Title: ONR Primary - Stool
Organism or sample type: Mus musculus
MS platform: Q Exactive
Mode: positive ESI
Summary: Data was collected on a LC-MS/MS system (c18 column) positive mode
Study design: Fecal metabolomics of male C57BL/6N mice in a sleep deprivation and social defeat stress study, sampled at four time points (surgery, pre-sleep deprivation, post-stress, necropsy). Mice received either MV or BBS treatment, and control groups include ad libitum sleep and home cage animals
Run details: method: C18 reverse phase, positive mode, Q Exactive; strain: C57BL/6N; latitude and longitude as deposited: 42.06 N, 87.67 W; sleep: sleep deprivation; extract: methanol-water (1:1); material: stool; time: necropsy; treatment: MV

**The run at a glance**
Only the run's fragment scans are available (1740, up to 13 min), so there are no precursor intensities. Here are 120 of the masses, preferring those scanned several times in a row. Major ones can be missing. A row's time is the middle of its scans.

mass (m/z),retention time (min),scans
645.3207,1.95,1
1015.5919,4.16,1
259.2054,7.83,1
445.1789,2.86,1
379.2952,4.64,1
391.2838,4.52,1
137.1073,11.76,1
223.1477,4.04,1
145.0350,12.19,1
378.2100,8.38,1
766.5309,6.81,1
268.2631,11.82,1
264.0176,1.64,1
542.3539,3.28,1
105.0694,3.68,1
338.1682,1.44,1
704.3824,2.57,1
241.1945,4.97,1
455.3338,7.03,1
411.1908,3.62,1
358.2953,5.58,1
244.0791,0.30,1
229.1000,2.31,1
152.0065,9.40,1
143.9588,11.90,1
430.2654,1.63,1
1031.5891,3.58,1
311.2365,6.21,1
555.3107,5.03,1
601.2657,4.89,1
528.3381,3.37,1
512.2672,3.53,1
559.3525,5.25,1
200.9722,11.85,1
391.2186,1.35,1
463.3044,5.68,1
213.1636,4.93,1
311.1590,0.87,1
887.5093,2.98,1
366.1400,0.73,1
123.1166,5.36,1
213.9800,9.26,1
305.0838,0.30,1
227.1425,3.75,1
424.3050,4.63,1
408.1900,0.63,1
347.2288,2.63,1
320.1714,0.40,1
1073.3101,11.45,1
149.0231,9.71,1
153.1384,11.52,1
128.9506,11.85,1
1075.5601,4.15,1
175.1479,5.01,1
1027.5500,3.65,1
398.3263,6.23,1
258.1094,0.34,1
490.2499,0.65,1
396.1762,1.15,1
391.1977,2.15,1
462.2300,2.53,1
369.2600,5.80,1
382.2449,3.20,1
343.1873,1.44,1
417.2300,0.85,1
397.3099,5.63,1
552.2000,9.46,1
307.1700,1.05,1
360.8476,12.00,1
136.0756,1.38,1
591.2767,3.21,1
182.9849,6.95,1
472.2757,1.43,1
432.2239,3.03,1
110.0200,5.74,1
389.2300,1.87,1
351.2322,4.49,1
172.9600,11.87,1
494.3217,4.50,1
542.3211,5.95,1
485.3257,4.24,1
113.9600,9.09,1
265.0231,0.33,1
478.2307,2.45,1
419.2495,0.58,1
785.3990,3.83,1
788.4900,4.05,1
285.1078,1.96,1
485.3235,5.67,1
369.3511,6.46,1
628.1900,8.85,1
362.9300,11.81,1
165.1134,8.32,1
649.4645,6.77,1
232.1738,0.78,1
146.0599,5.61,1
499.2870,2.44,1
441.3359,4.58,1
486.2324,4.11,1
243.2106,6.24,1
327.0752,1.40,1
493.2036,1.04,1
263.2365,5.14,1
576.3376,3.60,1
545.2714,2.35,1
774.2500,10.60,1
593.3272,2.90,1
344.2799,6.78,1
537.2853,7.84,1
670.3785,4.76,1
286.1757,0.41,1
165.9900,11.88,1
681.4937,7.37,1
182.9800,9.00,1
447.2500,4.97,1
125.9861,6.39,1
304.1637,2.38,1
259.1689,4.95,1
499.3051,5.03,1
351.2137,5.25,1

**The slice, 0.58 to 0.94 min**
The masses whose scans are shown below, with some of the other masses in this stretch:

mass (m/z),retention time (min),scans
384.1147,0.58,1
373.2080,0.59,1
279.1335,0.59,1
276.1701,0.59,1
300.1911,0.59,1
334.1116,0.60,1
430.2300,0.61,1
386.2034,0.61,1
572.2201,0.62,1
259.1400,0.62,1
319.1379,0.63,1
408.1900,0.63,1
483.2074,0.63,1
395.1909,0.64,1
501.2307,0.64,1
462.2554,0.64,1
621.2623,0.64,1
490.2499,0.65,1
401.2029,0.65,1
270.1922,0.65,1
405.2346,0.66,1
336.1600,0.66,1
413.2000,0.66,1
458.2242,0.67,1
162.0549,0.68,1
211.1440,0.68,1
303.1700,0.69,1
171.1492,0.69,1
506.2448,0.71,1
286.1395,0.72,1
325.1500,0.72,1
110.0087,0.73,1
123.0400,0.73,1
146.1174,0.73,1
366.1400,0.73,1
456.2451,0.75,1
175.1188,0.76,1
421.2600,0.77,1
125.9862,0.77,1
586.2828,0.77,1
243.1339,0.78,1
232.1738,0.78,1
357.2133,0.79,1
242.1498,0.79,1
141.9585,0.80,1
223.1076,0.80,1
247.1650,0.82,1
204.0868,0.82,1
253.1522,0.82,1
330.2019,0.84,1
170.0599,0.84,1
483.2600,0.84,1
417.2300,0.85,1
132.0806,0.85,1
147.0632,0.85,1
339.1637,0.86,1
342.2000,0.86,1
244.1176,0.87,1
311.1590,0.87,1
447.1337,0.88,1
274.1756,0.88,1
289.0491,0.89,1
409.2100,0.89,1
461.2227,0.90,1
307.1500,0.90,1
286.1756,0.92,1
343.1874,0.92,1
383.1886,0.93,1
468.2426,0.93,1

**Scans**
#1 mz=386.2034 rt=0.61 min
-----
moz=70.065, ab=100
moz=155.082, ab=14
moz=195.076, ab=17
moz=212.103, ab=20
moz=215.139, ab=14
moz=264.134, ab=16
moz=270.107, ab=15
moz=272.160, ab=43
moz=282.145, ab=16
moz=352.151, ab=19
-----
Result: C16H28N5O6+; most likely C16H27N5O6 as [M+H]+. No structure assigned.
Peaks: 282.145 C13H20N3O4+ (loss of C3H8N2O2); 272.160 C12H22N3O4+ (loss of C4H6N2O2); 264.134 C13H18N3O3+ (loss of C3H10N2O3); 215.139 C10H19N2O3+ (loss of C6H9N3O3); 212.103 C9H14N3O3+ (loss of C7H14N2O3); 195.076 C9H11N2O3+ (loss of C7H17N3O3); 155.082 C7H11N2O2+; 70.065 C4H8N+
Ranked candidates for C16H27N5O6 [M+H]+: CC(C)C(NC(=O)CNC(=O)C1CCCN1C(=O)C(N)CC(N)=O)C(=O)O (in silico) 0.23; none of these 0.77

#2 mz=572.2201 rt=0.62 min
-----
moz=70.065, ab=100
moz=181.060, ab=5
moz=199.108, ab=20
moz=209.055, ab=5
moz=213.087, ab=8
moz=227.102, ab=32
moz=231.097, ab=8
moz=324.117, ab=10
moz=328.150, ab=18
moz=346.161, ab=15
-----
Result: C23H34N5O12+; most likely C23H33N5O12 as [M+H]+. No structure assigned. Likely class: Polypeptides.
Peaks: 346.161 C14H24N3O7+; 328.150 C14H22N3O6+; 324.117 C14H18N3O6+; 231.097 C9H15N2O5+; 227.102 C10H15N2O4+; 213.087 C9H13N2O4+; 209.055 C9H9N2O4+; 199.108 C9H15N2O3+; 181.060 C8H9N2O3+; 70.065 C4H8N+
Ranked candidates for C23H33N5O12 [M+H]+: CC(O)C(NC(=O)C(CCC(=O)O)NC(=O)C1CCCN1C(=O)C(CC(=O)O)NC(=O)C1CCC(=O)N1)C(=O)O (in silico) 0.20; none of these 0.80

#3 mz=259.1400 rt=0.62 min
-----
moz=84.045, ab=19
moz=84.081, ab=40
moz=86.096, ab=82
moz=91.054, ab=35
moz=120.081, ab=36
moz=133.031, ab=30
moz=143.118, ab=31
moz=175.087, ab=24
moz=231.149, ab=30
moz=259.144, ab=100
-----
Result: Low-mass fragments fit 143.118 C7H15N2O+, 120.081 C8H10N+, 91.054 C7H7+, 86.096 C5H12N+, 84.081 C5H10N+, 84.045 C4H6NO+. Often a marker: 120.081 (phenylalanine immonium), 91.054 (benzyl or tropylium), 86.096 (leucine or isoleucine immonium); isomers are possible. Tentative formulas, best first: C10H19N4O4+ 0.21.

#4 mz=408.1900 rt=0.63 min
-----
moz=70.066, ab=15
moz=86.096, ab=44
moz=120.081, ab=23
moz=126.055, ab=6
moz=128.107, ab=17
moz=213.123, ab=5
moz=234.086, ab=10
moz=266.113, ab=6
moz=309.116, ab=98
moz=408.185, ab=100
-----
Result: Low-mass fragments fit 128.107 C7H14NO+, 126.055 C6H8NO2+, 120.081 C8H10N+, 86.096 C5H12N+, 70.066 C4H8N+. Often a marker: 120.081 (phenylalanine immonium), 86.096 (leucine or isoleucine immonium), 70.066 (proline immonium); isomers are possible.

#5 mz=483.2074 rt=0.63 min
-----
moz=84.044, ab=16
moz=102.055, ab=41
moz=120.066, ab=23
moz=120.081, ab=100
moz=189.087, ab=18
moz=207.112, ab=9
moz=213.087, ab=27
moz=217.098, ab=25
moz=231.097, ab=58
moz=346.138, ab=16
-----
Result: Low-mass fragments fit 120.081 C8H10N+, 120.066 C4H10NO3+, 102.055 C4H8NO2+, 84.044 C4H6NO+. Often a marker: 120.081 (phenylalanine immonium), 84.044 (glutamate or glutamine fragment); isomers are possible.

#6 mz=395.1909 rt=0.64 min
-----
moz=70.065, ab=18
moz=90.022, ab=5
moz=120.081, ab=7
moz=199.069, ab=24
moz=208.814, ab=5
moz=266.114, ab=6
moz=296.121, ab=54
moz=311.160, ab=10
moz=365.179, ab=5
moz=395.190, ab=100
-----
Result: Best ion formula, uncertain: C16H28N4NaO6+. Another ion of the same compound would help confirm this.
Peaks: 395.190 C16H28N4NaO6+ precursor; 365.179 C15H26N4NaO5+ (loss of CH2O); 311.160 C15H23N2O5+ (loss of CH5N2NaO); 296.121 C11H19N3NaO5+ (loss of C5H9NO); 266.114 C12H16N3O4+; 199.069 C6H12N2NaO4+ (loss of C10H16N2O2); 120.081 C8H10N+; 70.065 C4H8N+

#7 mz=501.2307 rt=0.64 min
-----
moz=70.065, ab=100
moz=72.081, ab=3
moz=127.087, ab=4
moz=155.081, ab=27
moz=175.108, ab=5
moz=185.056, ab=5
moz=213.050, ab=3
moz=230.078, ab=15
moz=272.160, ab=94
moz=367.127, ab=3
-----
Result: Low-mass fragments fit 155.081 C7H11N2O2+, 70.065 C4H8N+. Often a marker: 70.065 (proline immonium); isomers are possible.

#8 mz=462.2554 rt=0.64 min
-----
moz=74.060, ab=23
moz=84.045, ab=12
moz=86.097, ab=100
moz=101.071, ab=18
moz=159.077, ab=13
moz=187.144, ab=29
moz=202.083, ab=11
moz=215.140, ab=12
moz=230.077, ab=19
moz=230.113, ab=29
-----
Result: Best ion formula, uncertain: C19H36N5O8+.
Peaks: 230.113 C9H16N3O4+; 230.077 C8H12N3O5+; 215.140 C10H19N2O3+; 202.083 C7H12N3O4+; 187.144 C9H19N2O2+; 101.071 C4H9N2O+; 86.097 C5H12N+; 84.045 C4H6NO+; 74.060 C3H8NO+

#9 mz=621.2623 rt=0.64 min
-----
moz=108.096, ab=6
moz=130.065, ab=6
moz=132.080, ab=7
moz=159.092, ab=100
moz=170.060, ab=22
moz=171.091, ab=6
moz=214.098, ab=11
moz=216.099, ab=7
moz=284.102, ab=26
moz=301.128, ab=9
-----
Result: Low-mass fragments fit 171.091 C11H11N2+, 159.092 C10H11N2+, 132.080 C9H10N+, 130.065 C9H8N+. Often a marker: 159.092 (tryptophan immonium); isomers are possible.

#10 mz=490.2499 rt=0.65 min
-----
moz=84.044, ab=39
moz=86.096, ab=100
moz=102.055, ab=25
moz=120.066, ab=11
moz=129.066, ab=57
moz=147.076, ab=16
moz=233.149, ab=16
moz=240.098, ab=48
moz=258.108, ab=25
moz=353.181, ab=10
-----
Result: C20H36N5O9+; most likely C20H35N5O9 as [M+H]+. No structure assigned.
Peaks: 258.108 C10H16N3O5+; 240.098 C10H14N3O4+; 233.149 C10H21N2O4+; 147.076 C5H11N2O3+; 129.066 C5H9N2O2+; 120.066 C4H10NO3+; 102.055 C4H8NO2+; 86.096 C5H12N+; 84.044 C4H6NO+

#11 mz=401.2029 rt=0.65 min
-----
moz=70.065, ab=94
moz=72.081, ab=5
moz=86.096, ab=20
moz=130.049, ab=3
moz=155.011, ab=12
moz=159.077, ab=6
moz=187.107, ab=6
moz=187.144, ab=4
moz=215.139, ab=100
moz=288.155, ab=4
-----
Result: C17H29N4O7+; most likely C17H28N4O7 as [M+H]+. No structure assigned.
Peaks: 288.155 C12H22N3O5+ (loss of C5H7NO2); 215.139 C10H19N2O3+ (loss of C7H10N2O4); 187.107 C8H15N2O3+; 159.077 C6H11N2O3+; 86.096 C5H12N+; 72.081 C4H10N+; 70.065 C4H8N+
Ranked candidates for C17H28N4O7 [M+H]+: CC(C)C(NC(=O)C1CCCN1C(=O)C(CCC(=O)O)NC(=O)CN)C(=O)O (in silico) 0.13; none of these 0.87

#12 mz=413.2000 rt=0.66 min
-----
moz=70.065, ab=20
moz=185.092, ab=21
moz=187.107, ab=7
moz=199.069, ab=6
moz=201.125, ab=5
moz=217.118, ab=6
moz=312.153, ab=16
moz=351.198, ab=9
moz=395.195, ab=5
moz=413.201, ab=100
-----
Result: Best ion formula, uncertain: C16H30N4NaO7+.
Peaks: 413.201 C16H30N4NaO7+ precursor; 312.153 C12H23N3NaO5+ (loss of C4H7NO2); 217.118 C9H17N2O4+ (loss of C7H13N2NaO3); 201.125 C12H18NaO+; 199.069 C6H12N2NaO4+; 187.107 C8H15N2O3+; 185.092 C8H13N2O3+; 70.065 C4H8N+

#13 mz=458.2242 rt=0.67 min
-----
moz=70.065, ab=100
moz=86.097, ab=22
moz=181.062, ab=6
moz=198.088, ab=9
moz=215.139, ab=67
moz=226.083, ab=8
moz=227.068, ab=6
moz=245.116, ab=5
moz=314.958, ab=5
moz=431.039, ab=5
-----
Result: C19H32N5O8+; most likely C19H31N5O8 as [M+H]+. No structure assigned.
Peaks: 215.139 C10H19N2O3+; 198.088 C8H12N3O3+; 86.097 C5H12N+; 70.065 C4H8N+

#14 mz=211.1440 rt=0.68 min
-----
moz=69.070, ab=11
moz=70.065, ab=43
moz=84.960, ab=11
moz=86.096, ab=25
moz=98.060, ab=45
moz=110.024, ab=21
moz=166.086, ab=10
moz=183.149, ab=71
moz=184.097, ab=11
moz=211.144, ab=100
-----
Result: [M+H]+ of C11H18N2O2; a weak lead is Cyclo(proline-leucine), CC(C)CC1NC(=O)C2CCCN2C1=O or something close to it. Likely class: Carboxylic acids and derivatives.
Peaks: 211.144 C11H19N2O2+ precursor; 183.149 C10H19N2O+ (loss of CO); 166.086 C9H12NO2+ (loss of C2H7N); 110.024 C5H4NO2+ (loss of C6H15N); 98.060 C5H8NO+ (loss of C6H11NO); 86.096 C5H12N+ (loss of C6H7NO2); 70.065 C4H8N+ (loss of C7H11NO2); 69.070 C5H9+ (loss of C6H10N2O2)
Ranked candidates for C11H18N2O2 [M+H]+: Cyclo(proline-leucine), CC(C)CC1NC(=O)C2CCCN2C1=O 0.34; none of these 0.66

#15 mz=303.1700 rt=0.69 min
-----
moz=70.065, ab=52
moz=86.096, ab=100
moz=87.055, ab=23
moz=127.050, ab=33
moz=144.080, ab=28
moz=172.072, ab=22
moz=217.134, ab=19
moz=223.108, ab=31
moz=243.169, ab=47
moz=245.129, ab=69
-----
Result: C17H23N2O3+; most likely C17H22N2O3 as [M+H]+. No structure assigned.
Peaks: 245.129 C14H17N2O2+ (loss of C3H6O); 223.108 C11H15N2O3+ (loss of C6H8); 217.134 C13H17N2O+ (loss of C4H6O2); 144.080 C10H10N+ (loss of C7H13NO3); 127.050 C5H7N2O2+ (loss of C12H16O); 87.055 C3H7N2O+; 86.096 C5H12N+; 70.065 C4H8N+

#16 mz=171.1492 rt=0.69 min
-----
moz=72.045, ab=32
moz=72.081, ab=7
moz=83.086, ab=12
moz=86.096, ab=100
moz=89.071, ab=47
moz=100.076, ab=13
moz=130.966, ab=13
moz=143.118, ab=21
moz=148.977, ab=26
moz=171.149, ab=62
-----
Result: C9H19N2O+; most likely C9H18N2O as [M+H]+. No structure assigned.
Peaks: 171.149 C9H19N2O+ precursor; 143.118 C7H15N2O+ (loss of C2H4); 100.076 C5H10NO+ (loss of C4H9N); 89.071 C3H9N2O+ (loss of C6H10); 86.096 C5H12N+ (loss of C4H7NO); 83.086 C6H11+ (loss of C3H8N2O); 72.081 C4H10N+ (loss of C5H9NO); 72.045 C3H6NO+ (loss of C6H13N)
Ranked candidates for C9H18N2O [M+H]+: 3-Cyclohexyl-1,1-dimethylurea, CN(C)C(=O)NC1CCCCC1 0.17; none of these 0.83

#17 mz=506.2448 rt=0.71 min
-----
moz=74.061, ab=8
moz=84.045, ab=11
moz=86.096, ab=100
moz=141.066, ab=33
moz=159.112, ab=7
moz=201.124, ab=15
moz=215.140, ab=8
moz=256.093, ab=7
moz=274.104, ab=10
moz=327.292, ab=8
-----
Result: Low-mass fragments fit 141.066 C6H9N2O2+, 86.096 C5H12N+, 84.045 C4H6NO+, 74.061 C3H8NO+. Often a marker: 86.096 (leucine or isoleucine immonium); isomers are possible.

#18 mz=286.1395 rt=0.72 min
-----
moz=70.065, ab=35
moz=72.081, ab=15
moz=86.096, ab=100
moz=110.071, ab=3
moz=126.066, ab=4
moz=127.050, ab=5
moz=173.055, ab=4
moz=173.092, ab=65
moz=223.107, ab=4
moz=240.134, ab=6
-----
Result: Best ion formula, uncertain: C12H20N3O5+.
Peaks: 240.134 C11H18N3O3+ (loss of CH2O2); 173.092 C7H13N2O3+ (loss of C5H7NO2); 127.050 C5H7N2O2+ (loss of C7H13NO3); 126.066 C5H8N3O+ (loss of C7H12O4); 86.096 C5H12N+; 72.081 C4H10N+; 70.065 C4H8N+

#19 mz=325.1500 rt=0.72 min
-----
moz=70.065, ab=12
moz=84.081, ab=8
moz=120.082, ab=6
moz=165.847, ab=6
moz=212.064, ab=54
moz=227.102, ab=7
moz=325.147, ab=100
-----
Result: Low-mass fragments fit 84.081 C5H10N+, 70.065 C4H8N+. Often a marker: 70.065 (proline immonium); isomers are possible.

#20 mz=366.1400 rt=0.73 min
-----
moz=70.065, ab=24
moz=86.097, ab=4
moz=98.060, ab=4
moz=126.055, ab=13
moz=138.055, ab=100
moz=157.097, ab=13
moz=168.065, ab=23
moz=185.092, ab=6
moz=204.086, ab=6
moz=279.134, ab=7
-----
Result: [M+H-H2O]+ of C14H25NO11: Gal.beta.1-4GlcNAc, CC(=O)NC1C(O)OC(CO)C(OC2OC(CO)C(O)C(O)C2O)C1O, or an isomer much like it. Likely class: Organooxygen compounds.
Peaks: 204.086 C8H14NO5+ (loss of C6H10O5); 168.065 C8H10NO3+ (loss of C6H14O7); 138.055 C7H8NO2+; 126.055 C6H8NO2+; 98.060 C5H8NO+; 86.097 C5H12N+; 70.065 C4H8N+
Ranked candidates for C14H25NO11 [M+H-H2O]+: Gal.beta.1-4GlcNAc, CC(=O)NC1C(O)OC(CO)C(OC2OC(CO)C(O)C(O)C2O)C1O 0.31; Glycan Lacto-N-biose, CC(=O)NC1C(O)OC(CO)C(O)C1OC1OC(CO)C(O)C(O)C1O 0.06; none of these 0.63

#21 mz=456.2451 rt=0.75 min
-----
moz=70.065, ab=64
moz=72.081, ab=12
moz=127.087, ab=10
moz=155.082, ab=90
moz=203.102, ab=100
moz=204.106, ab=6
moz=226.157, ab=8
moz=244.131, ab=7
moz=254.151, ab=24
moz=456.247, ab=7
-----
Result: Best ion formula, uncertain: C20H34N5O7+.
Peaks: 456.247 C20H34N5O7+ precursor; 254.151 C14H22O4+•; 203.102 C8H15N2O4+; 155.082 C7H11N2O2+; 127.087 C6H11N2O+; 72.081 C4H10N+; 70.065 C4H8N+

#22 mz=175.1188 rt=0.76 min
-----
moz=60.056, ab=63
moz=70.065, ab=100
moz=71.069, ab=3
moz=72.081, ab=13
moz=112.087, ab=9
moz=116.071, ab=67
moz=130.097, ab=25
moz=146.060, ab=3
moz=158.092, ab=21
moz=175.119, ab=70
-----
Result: Arginine, C6H14N4O2, [M+H]+, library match (level 2). SMILES N=C(N)NCCCC(N)C(=O)O Stereochemistry is not determined. Compound class: Organic acids and derivatives > Carboxylic acids and derivatives.
Peaks: 175.119 C6H15N4O2+ precursor; 158.092 C6H12N3O2+ (loss of NH3); 130.097 C5H12N3O+ (loss of CH3NO); 116.071 C5H10NO2+ from *CCCC(N)C(=O)O; 112.087 C5H10N3+ (loss of CH5NO2); 72.081 C4H10N+ (loss of C2H5N3O2); 70.065 C4H8N+ (loss of C2H7N3O2)

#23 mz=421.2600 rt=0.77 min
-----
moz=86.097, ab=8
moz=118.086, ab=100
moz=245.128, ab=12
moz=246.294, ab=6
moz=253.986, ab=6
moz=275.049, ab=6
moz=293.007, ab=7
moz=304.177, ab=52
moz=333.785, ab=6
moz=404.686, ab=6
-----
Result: Low-mass fragments fit 118.086 C5H12NO2+, 86.097 C5H12N+.

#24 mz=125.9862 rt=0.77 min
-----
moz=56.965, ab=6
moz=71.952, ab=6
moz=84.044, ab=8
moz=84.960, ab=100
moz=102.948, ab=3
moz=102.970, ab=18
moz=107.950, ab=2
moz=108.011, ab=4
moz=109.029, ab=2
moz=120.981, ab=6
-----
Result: Probably not a sample metabolite as such: calcium adduct ion, CaC3H4NO2+.

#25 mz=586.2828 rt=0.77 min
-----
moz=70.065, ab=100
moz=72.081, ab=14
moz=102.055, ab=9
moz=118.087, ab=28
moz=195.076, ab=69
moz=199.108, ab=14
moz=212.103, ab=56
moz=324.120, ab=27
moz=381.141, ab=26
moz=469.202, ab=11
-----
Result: C24H40N7O10+; most likely C24H39N7O10 as [M+H]+. No structure assigned. Likely class: Polypeptides.
Peaks: 469.202 C19H29N6O8+ (loss of C5H11NO2); 324.120 C16H20O7+•; 212.103 C9H14N3O3+; 199.108 C9H15N2O3+; 195.076 C9H11N2O3+; 118.087 C5H12NO2+; 102.055 C4H8NO2+; 72.081 C4H10N+; 70.065 C4H8N+

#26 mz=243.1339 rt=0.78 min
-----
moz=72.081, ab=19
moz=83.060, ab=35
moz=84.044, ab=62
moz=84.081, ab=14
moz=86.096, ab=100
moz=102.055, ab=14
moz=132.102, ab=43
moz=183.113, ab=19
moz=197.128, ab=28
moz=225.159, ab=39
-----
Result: Composition C11H19N2O4+; not identified further. Likely class: Carboxylic acids and derivatives.
Peaks: 197.128 C10H17N2O2+ (loss of CH2O2); 183.113 C9H15N2O2+ (loss of C2H4O2); 132.102 C6H14NO2+ (loss of C5H5NO2); 102.055 C4H8NO2+ (loss of C7H11NO2); 86.096 C5H12N+ (loss of C6H7NO4); 84.081 C5H10N+ (loss of C6H9NO4); 84.044 C4H6NO+ (loss of C7H13NO3); 83.060 C4H7N2+ (loss of C7H12O4); 72.081 C4H10N+ (loss of C7H9NO4)

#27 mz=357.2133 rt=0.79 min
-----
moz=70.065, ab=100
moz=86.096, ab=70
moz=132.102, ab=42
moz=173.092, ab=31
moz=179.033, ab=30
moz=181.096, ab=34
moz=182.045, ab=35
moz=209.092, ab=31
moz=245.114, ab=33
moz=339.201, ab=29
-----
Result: C16H29N4O5+; most likely C16H28N4O5 as [M+H]+. No structure assigned.
Peaks: 245.114 C10H17N2O5+ (loss of C6H12N2); 209.092 C10H13N2O3+ (loss of C6H16N2O2); 182.045 C8H8NO4+ (loss of C8H21N3O); 181.096 C9H13N2O2+ (loss of C7H16N2O3); 179.033 C9H7O4+; 173.092 C7H13N2O3+ (loss of C9H16N2O2); 132.102 C6H14NO2+; 86.096 C5H12N+; 70.065 C4H8N+

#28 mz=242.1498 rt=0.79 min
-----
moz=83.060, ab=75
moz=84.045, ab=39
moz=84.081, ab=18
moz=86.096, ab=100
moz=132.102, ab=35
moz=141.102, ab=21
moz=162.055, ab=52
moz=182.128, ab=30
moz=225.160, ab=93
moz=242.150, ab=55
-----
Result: Best ion formula, uncertain: C11H20N3O3+. Another ion of the same compound would help confirm this.
Peaks: 242.150 C11H20N3O3+ precursor; 182.128 C9H16N3O+ (loss of C2H4O2); 141.102 C7H13N2O+ (loss of C4H7NO2); 132.102 C6H14NO2+ (loss of C5H6N2O); 86.096 C5H12N+ (loss of C6H8N2O3); 84.081 C5H10N+ (loss of C6H10N2O3); 84.045 C4H6NO+ (loss of C7H14N2O2); 83.060 C4H7N2+ (loss of C7H13NO3)

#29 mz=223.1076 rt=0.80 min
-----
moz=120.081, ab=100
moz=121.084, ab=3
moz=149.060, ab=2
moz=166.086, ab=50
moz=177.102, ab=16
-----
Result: Glycyl-L-phenylalanine, C11H14N2O3, [M+H]+, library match (level 2). SMILES NCC(=O)NC(Cc1ccccc1)C(=O)O Regioisomers cannot be ruled out by MS2.
Peaks: 177.102 C10H13N2O+ (loss of CH2O2); 166.086 C9H12NO2+ from *NC(Cc1ccccc1)C(=O)O; 149.060 C9H9O2+ from *C(Cc1ccccc1)C(=O)O; 120.081 C8H10N+ phenylalanine immonium

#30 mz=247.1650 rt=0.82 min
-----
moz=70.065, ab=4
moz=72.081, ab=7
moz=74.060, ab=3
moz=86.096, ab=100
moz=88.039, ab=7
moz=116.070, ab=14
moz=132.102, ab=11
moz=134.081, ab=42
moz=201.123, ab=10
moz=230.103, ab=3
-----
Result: C11H23N2O4+; most likely C11H22N2O4 as [M+H]+. No structure assigned.
Peaks: 201.123 C9H17N2O3+ (loss of C2H6O); 134.081 C5H12NO3+ (loss of C6H11NO); 132.102 C6H14NO2+ (loss of C5H9NO2); 116.070 C5H10NO2+ (loss of C6H13NO2); 88.039 C3H6NO2+ (loss of C8H17NO2); 86.096 C5H12N+ (loss of C6H11NO4); 72.081 C4H10N+ (loss of C7H13NO4)

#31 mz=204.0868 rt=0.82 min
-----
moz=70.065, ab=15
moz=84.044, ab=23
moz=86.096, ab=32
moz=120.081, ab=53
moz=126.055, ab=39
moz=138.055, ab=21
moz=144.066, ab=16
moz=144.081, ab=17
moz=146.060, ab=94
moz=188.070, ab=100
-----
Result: Best ion formula, uncertain: C8H14NO5+. The call may need more than this one scan. Much of the strong signal is not assigned to this ion.

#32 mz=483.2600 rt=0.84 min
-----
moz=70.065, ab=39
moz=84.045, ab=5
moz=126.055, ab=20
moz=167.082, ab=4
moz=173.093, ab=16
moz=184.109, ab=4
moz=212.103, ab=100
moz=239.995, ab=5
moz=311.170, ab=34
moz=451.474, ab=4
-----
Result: Low-mass fragments fit 126.055 C6H8NO2+, 70.065 C4H8N+. Often a marker: 70.065 (proline immonium); isomers are possible.

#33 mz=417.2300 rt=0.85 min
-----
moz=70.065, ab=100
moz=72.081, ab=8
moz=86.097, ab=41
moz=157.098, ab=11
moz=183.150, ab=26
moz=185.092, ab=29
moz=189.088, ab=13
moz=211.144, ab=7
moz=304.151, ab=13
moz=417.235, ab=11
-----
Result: Low-mass fragments fit 86.097 C5H12N+, 72.081 C4H10N+, 70.065 C4H8N+. Often a marker: 86.097 (leucine or isoleucine immonium), 70.065 (proline immonium); isomers are possible.

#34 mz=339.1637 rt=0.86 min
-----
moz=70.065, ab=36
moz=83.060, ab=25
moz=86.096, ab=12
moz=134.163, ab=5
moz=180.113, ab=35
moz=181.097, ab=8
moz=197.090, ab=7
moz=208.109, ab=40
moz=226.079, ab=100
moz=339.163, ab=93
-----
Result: Low-mass fragments fit 86.096 C5H12N+, 83.060 C4H7N2+, 70.065 C4H8N+. Often a marker: 70.065 (proline immonium); isomers are possible.

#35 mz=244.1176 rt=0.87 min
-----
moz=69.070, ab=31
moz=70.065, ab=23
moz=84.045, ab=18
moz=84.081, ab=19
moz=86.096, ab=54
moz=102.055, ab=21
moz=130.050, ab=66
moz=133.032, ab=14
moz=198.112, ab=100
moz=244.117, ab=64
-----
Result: Composition C11H18NO5+; not identified further. Likely class: Carboxylic acids and derivatives.
Peaks: 244.117 C11H18NO5+ precursor; 198.112 C10H16NO3+ (loss of CH2O2); 130.050 C5H8NO3+ (loss of C6H10O2); 102.055 C4H8NO2+ (loss of C7H10O3); 86.096 C5H12N+ (loss of C6H6O5); 84.081 C5H10N+ (loss of C6H8O5); 84.045 C4H6NO+ (loss of C7H12O4); 70.065 C4H8N+ (loss of C7H10O5); 69.070 C5H9+ (loss of C6H9NO5)

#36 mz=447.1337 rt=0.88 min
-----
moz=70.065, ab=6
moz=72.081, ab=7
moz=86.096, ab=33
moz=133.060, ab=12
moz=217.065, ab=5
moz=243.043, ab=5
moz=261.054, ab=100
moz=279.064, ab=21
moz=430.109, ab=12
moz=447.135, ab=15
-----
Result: Tentative formulas, best first: C28H19N2O4+ 0.81. Under C28H19N2O4+: assigned ions: 430.109 C28H16NO4+, 279.064 C17H11O4+, 261.054 C17H9O3+, 217.065 C16H9O+.

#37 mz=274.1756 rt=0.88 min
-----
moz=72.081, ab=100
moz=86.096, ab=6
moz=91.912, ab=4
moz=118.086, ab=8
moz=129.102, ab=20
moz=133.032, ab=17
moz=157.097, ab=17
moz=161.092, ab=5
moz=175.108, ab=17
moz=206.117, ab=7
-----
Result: C12H24N3O4+; most likely C12H23N3O4 as [M+H]+. No structure assigned.
Peaks: 175.108 C7H15N2O3+ (loss of C5H9NO); 161.092 C6H13N2O3+ (loss of C6H11NO); 157.097 C7H13N2O2+ (loss of C5H11NO2); 129.102 C6H13N2O+ (loss of C6H11NO3); 118.086 C5H12NO2+ (loss of C7H12N2O2); 86.096 C5H12N+ (loss of C7H12N2O4); 72.081 C4H10N+
Ranked candidates for C12H23N3O4 [M+H]+: Val-Gly-Val, CC(C)C(N)C(=O)NCC(=O)NC(C(=O)O)C(C)C 0.50; none of these 0.50

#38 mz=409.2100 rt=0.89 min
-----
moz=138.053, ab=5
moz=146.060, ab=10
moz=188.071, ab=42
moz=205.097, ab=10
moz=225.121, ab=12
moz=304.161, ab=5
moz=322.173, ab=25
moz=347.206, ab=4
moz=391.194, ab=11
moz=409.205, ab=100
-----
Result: No confident match or formula.

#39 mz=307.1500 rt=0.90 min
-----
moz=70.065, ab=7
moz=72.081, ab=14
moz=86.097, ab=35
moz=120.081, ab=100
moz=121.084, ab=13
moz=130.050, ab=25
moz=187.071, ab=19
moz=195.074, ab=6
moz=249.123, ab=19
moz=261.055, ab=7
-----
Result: Low-mass fragments fit 130.050 C5H8NO3+, 86.097 C5H12N+, 72.081 C4H10N+, 70.065 C4H8N+. Often a marker: 86.097 (leucine or isoleucine immonium); isomers are possible. Tentative formulas, best first: C12H23N2O7+ 0.23.

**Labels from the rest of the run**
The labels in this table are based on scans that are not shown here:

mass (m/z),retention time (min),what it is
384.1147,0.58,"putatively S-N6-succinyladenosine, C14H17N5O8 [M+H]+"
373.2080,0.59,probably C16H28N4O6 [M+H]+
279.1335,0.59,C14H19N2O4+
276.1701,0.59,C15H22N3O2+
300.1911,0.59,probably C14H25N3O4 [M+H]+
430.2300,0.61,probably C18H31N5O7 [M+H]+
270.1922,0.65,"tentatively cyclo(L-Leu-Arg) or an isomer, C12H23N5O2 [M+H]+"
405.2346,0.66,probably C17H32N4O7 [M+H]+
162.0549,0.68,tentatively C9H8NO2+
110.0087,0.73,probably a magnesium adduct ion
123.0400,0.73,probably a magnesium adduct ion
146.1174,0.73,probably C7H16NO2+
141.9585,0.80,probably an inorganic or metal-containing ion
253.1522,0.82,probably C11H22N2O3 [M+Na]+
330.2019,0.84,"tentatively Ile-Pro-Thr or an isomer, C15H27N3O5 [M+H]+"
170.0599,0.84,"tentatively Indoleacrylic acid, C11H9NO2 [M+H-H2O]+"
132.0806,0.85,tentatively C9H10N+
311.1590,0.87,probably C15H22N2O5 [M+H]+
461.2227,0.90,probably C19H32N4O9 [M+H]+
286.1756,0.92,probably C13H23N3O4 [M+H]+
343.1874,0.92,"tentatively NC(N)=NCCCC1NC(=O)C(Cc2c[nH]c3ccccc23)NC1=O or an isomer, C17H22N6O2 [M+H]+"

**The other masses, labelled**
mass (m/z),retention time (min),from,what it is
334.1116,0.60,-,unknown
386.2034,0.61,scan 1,probably C16H27N5O6 [M+H]+
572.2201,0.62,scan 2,probably C23H33N5O12 [M+H]+
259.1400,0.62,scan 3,unknown
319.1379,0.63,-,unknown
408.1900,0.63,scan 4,unknown
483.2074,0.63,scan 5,unknown
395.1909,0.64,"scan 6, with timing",probably [M+Na]+ of the molecule that gives 373.2080 (C16H28N4O6)
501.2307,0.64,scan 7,unknown
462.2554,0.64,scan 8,tentatively C19H36N5O8+
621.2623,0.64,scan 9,unknown
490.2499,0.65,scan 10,probably C20H35N5O9 [M+H]+
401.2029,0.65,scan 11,probably C17H28N4O7 [M+H]+
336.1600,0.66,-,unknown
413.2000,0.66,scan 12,tentatively C16H30N4NaO7+
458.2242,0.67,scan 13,probably C19H31N5O8 [M+H]+
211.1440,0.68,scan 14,"tentatively Cyclo(proline-leucine) or an isomer, C11H18N2O2 [M+H]+"
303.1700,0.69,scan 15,probably C17H22N2O3 [M+H]+
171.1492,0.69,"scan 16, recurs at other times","probably C9H18N2O [M+H]+ (perhaps background, or a peak's tail)"
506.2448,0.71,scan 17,unknown
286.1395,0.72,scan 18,tentatively C12H20N3O5+
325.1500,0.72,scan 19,unknown
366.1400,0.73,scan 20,"Gal.beta.1-4GlcNAc or an isomer, C14H25NO11 [M+H-H2O]+"
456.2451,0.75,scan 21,tentatively C20H34N5O7+
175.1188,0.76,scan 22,"putatively Arginine, C6H14N4O2 [M+H]+"
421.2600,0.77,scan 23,unknown
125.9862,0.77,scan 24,probably a calcium adduct ion
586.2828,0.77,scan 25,probably C24H39N7O10 [M+H]+
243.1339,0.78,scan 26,C11H19N2O4+
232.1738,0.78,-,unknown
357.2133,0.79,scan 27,probably C16H28N4O5 [M+H]+
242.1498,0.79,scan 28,tentatively C11H20N3O3+
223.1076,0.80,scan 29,"putatively Glycyl-L-phenylalanine, C11H14N2O3 [M+H]+"
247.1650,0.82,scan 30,probably C11H22N2O4 [M+H]+
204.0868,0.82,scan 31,tentatively C8H14NO5+ (the spectrum may be mixed)
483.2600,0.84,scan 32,unknown
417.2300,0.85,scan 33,unknown
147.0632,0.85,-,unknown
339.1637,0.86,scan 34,unknown
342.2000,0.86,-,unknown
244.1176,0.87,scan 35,C11H18NO5+
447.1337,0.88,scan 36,unknown
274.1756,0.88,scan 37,probably C12H23N3O4 [M+H]+
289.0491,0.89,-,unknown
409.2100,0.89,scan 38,unknown
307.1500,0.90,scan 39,unknown
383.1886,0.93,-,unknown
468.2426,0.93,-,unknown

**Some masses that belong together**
- At 0.59 min, 2 masses probably come from one molecule, C16H28N4O6: 373.2080 [M+H]+ and 395.1909 [M+Na]+.